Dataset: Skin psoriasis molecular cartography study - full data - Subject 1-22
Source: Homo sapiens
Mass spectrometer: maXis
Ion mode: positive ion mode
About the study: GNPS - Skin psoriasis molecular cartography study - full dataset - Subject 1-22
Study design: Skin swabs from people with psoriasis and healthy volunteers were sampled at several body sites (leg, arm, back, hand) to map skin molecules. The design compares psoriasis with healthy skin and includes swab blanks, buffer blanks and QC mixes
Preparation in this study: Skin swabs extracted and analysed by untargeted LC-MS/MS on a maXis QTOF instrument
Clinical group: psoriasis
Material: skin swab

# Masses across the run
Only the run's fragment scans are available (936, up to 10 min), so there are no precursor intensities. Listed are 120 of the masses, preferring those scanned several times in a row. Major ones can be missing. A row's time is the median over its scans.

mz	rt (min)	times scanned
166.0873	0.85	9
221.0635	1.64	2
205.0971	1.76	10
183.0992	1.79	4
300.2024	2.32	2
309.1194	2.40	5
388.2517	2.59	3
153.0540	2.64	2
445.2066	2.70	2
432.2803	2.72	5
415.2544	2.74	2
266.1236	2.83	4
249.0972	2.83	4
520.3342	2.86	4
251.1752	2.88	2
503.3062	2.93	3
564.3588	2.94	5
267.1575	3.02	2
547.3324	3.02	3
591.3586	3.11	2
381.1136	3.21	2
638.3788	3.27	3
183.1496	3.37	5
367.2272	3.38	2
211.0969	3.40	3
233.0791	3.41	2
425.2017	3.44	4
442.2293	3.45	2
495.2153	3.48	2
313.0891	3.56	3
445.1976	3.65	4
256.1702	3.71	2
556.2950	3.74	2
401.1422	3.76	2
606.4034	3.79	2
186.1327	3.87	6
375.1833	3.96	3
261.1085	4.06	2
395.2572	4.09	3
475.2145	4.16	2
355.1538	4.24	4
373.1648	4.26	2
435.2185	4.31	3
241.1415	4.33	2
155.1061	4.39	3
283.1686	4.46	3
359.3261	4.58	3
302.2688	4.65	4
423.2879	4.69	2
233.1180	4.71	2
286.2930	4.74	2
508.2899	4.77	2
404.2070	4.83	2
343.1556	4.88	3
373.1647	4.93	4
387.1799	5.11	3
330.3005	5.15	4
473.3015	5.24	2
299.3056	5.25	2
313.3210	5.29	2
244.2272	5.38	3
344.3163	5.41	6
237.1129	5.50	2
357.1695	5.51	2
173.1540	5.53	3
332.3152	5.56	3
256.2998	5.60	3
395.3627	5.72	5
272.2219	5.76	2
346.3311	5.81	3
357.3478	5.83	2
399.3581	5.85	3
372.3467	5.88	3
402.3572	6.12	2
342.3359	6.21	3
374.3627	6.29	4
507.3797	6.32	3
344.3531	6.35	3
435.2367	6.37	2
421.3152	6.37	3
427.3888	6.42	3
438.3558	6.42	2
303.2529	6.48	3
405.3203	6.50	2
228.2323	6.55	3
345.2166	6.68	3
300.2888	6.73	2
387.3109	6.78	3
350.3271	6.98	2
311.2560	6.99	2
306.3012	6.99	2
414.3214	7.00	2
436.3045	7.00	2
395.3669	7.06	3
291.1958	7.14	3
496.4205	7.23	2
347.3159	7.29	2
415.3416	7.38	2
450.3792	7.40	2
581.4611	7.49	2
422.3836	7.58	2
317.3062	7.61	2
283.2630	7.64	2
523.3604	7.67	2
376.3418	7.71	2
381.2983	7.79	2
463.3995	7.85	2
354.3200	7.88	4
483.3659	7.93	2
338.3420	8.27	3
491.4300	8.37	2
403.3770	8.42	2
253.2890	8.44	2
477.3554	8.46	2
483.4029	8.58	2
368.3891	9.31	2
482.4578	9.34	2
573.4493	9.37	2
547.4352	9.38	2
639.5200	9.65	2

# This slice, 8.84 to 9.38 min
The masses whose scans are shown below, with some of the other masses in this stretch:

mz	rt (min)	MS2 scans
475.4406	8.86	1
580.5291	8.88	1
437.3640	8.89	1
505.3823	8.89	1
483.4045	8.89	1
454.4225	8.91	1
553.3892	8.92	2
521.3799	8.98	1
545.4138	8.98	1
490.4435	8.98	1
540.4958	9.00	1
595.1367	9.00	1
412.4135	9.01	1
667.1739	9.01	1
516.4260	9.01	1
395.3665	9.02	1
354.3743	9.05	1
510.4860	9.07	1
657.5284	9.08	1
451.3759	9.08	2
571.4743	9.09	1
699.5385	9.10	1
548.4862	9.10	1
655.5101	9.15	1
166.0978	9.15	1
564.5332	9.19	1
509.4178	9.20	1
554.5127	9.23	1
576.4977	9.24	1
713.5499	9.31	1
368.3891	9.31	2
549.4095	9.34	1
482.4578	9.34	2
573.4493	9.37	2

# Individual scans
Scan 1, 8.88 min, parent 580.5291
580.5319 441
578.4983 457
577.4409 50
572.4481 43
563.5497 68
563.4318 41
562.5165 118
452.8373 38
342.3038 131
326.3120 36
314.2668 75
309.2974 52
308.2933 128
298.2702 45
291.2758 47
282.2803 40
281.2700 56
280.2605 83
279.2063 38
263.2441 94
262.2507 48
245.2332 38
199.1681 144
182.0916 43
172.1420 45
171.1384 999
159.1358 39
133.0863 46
Tentative composition C36H70NO4+.

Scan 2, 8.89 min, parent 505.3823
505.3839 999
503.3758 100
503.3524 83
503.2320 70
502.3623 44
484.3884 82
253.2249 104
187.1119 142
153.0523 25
Tentative composition C29H54NaO5+. Another ion of the same compound would help confirm this.

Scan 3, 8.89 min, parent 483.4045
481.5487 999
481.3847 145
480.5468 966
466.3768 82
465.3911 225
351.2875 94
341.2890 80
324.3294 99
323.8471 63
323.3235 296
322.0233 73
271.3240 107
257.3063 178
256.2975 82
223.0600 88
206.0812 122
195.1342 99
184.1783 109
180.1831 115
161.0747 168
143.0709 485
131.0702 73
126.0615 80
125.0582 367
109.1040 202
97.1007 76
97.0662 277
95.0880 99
Tentative composition C29H55O5+. Some main peaks are unassigned, so the spectrum may be mixed.

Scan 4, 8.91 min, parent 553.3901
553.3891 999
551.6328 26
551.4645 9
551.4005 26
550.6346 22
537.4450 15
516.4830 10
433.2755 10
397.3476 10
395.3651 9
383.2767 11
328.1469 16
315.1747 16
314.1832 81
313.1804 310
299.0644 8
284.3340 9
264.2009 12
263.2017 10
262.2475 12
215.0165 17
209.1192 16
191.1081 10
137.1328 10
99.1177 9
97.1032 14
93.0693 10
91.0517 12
[M+Na]+ of C33H54O5; a weak lead is vitamin e succinate, Cc1c(C)c2c(c(C)c1OC(=O)CCC(=O)O)CCC(C)(CCCC(C)CCCC(C)CCCC(C)C)O2 or something close to it. This scan alone may not settle the call.

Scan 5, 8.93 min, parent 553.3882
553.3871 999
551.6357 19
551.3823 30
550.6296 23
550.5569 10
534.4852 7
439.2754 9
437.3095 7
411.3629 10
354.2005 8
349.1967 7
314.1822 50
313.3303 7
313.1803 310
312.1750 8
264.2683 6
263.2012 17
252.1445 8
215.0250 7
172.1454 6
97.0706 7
Tentative composition C30H58NaO5S+.
Structure candidates for C30H58O5S [M+Na]+, most likely first: Didodecyl 3,3'-sulphinylbispropionate, CCCCCCCCCCCCOC(=O)CC[S+]([O-])CCC(=O)OCCCCCCCCCCCC: 0.48 | not listed: 0.52

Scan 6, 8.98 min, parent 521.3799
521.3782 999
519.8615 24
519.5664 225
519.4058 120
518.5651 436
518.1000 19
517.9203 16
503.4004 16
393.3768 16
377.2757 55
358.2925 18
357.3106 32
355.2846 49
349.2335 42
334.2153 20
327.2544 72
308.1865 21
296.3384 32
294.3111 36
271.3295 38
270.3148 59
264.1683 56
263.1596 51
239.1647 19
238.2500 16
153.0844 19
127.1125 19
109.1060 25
Tentative composition C29H54NaO6+. This scan alone may not settle the call.

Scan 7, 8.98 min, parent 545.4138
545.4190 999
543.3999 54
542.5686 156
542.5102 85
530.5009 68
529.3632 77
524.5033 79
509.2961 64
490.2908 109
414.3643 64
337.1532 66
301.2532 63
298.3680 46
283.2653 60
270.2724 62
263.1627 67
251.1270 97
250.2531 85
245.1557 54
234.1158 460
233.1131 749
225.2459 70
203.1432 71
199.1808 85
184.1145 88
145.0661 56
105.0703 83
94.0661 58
Low-mass fragments fit 105.0703 C8H9+, 94.0661 C6H8N+.

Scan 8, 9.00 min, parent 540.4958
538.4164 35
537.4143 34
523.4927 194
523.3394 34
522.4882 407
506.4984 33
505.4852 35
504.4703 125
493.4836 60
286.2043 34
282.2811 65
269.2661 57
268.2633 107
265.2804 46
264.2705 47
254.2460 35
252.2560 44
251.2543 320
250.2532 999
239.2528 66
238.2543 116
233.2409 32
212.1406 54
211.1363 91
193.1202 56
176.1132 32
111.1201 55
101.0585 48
Composition C33H66NO4+; not identified further.

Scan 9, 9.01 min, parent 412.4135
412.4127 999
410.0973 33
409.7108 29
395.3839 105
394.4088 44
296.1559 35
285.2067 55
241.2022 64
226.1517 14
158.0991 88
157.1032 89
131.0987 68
Tentative composition C26H54NO2+. This scan alone may not settle the call.

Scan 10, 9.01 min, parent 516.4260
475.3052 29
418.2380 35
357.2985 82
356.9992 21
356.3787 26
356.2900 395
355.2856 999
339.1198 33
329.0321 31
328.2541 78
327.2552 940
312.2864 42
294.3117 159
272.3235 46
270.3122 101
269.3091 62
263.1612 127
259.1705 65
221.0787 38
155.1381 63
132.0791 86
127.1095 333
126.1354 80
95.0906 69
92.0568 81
Likely formula C29H54O6 ([M+NH4]+, ion C29H58NO6+). Class: Glycerolipids. This scan alone may not settle the call.

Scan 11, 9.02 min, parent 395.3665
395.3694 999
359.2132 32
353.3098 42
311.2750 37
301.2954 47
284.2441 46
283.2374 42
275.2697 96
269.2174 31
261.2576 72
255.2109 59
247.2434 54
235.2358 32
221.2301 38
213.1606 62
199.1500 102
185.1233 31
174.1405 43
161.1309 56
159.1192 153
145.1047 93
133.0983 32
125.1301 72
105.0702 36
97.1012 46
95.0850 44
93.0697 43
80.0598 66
Low-mass fragments fit 105.0702 C8H9+, 97.1012 C7H13+, 93.0697 C7H9+.

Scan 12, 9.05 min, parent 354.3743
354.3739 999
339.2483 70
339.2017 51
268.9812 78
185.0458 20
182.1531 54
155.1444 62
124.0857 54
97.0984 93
Tentative composition C23H48NO+. This scan alone may not settle the call.

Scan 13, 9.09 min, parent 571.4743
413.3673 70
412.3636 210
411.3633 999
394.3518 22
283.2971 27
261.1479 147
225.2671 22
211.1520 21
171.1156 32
Tentative composition C37H63O4+. This scan alone may not settle the call.

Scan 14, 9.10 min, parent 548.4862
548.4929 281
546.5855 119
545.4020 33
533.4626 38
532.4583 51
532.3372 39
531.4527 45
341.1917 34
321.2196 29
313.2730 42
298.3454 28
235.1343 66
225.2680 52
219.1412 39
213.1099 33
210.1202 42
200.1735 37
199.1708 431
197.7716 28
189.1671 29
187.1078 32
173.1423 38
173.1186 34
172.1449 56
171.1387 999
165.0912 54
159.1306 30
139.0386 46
Formula candidates: C31H66NO6+ 0.34.

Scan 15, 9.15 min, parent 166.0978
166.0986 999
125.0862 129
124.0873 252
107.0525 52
Precursor loses C2H2O to 124.0873. Likely formula C8H11N3O ([M+H]+, ion C8H12N3O+). This scan alone may not settle the call.
Structure candidates for C8H11N3O [M+H]+, most likely first: N-(2,5-dimethylpyrimidin-4-yl)acetamide, CC(=O)Nc1nc(C)ncc1C (in silico): 0.06 | CC(=O)Nc1cnc(C)nc1C (in silico): 0.03 | CC(=O)Nc1nc(C)cnc1C (in silico): 0.03 | not listed: 0.88

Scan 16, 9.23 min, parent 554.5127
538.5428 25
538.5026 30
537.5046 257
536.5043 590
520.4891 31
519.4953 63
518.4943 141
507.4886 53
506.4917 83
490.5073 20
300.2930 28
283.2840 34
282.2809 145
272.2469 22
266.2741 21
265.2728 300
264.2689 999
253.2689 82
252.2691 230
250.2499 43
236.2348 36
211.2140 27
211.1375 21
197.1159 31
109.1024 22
Likely formula C34H67NO4 ([M+H]+, ion C34H68NO4+). Class: Organooxygen compounds.

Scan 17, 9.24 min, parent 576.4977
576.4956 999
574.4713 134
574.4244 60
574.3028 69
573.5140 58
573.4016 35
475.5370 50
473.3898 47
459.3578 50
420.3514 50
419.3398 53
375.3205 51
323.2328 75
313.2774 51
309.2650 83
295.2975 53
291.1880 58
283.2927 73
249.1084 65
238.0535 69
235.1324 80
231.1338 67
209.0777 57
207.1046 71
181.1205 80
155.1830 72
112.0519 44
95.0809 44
Elutes with scan 16, and the two masses fit one molecule, C34H67NO4, as [M+H]+ there and [M+Na]+ here. So this ion is probably C34H67NNaO4+.

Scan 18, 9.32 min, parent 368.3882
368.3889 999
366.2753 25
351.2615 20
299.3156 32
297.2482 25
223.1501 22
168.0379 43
Tentative composition C24H50NO+.

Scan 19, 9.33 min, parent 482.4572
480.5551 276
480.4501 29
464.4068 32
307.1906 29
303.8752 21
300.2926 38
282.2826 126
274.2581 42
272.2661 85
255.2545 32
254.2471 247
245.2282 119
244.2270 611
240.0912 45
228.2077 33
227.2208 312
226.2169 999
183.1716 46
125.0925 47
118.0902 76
Tentative composition C30H60NO3+. The call may need more than this one scan.
Structure candidates for C30H59NO3 [M+H]+, most likely first: CCCCCCCCCCCCCCCC(=O)OCCNC(=O)CCCCCCCCCCC (in silico): 0.10 | not listed: 0.90

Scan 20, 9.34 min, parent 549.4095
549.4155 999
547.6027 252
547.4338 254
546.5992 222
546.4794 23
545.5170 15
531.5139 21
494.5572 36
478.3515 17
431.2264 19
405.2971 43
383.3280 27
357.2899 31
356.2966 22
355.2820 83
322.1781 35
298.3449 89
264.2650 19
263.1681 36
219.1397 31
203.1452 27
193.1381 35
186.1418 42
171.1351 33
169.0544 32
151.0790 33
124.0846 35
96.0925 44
Tentative composition C31H58NaO6+. This scan alone may not settle the call.

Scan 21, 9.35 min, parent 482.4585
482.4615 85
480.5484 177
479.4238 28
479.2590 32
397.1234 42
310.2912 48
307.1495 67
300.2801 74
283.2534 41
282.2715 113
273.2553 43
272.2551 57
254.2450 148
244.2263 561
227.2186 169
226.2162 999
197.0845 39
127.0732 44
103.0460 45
Formula candidates: C30H60NO3+ 0.29.

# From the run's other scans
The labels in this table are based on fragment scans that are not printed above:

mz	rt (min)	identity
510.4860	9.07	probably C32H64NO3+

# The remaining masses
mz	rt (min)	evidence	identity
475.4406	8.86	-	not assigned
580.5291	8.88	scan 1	tentatively C36H70NO4+
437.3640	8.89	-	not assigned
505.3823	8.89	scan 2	tentatively C29H54NaO5+
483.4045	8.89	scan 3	tentatively C29H55O5+ (the spectrum may be mixed)
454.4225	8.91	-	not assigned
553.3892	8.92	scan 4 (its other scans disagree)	tentatively vitamin e succinate or an isomer, C33H54O5 [M+Na]+
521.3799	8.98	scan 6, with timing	probably [M+Na]+ of the molecule that gives 516.4260 (C29H54O6)
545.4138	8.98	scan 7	not assigned
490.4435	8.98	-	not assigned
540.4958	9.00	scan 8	C33H66NO4+
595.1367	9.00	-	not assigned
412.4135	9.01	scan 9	tentatively C26H54NO2+
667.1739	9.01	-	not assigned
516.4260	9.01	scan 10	probably C29H54O6 [M+NH4]+
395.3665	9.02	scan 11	not assigned
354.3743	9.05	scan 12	tentatively C23H48NO+
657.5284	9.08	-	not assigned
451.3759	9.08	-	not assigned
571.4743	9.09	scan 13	tentatively C37H63O4+
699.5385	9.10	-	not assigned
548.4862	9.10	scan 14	not assigned
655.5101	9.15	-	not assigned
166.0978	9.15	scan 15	probably C8H11N3O [M+H]+
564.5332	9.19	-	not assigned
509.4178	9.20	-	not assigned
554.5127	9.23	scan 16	probably C34H67NO4 [M+H]+
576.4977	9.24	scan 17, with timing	probably [M+Na]+ of the molecule that gives 554.5127 (C34H67NO4)
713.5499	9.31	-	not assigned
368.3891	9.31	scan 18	tentatively C24H50NO+
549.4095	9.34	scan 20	tentatively C31H58NaO6+
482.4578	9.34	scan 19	tentatively C30H60NO3+
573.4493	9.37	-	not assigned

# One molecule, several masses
- At 9.01 min, 2 masses probably come from one molecule, C29H54O6: 516.4260 [M+NH4]+ and 521.3799 [M+Na]+.
- At 9.23 min, 2 masses probably come from one molecule, C34H67NO4: 554.5127 [M+H]+ and 576.4977 [M+Na]+.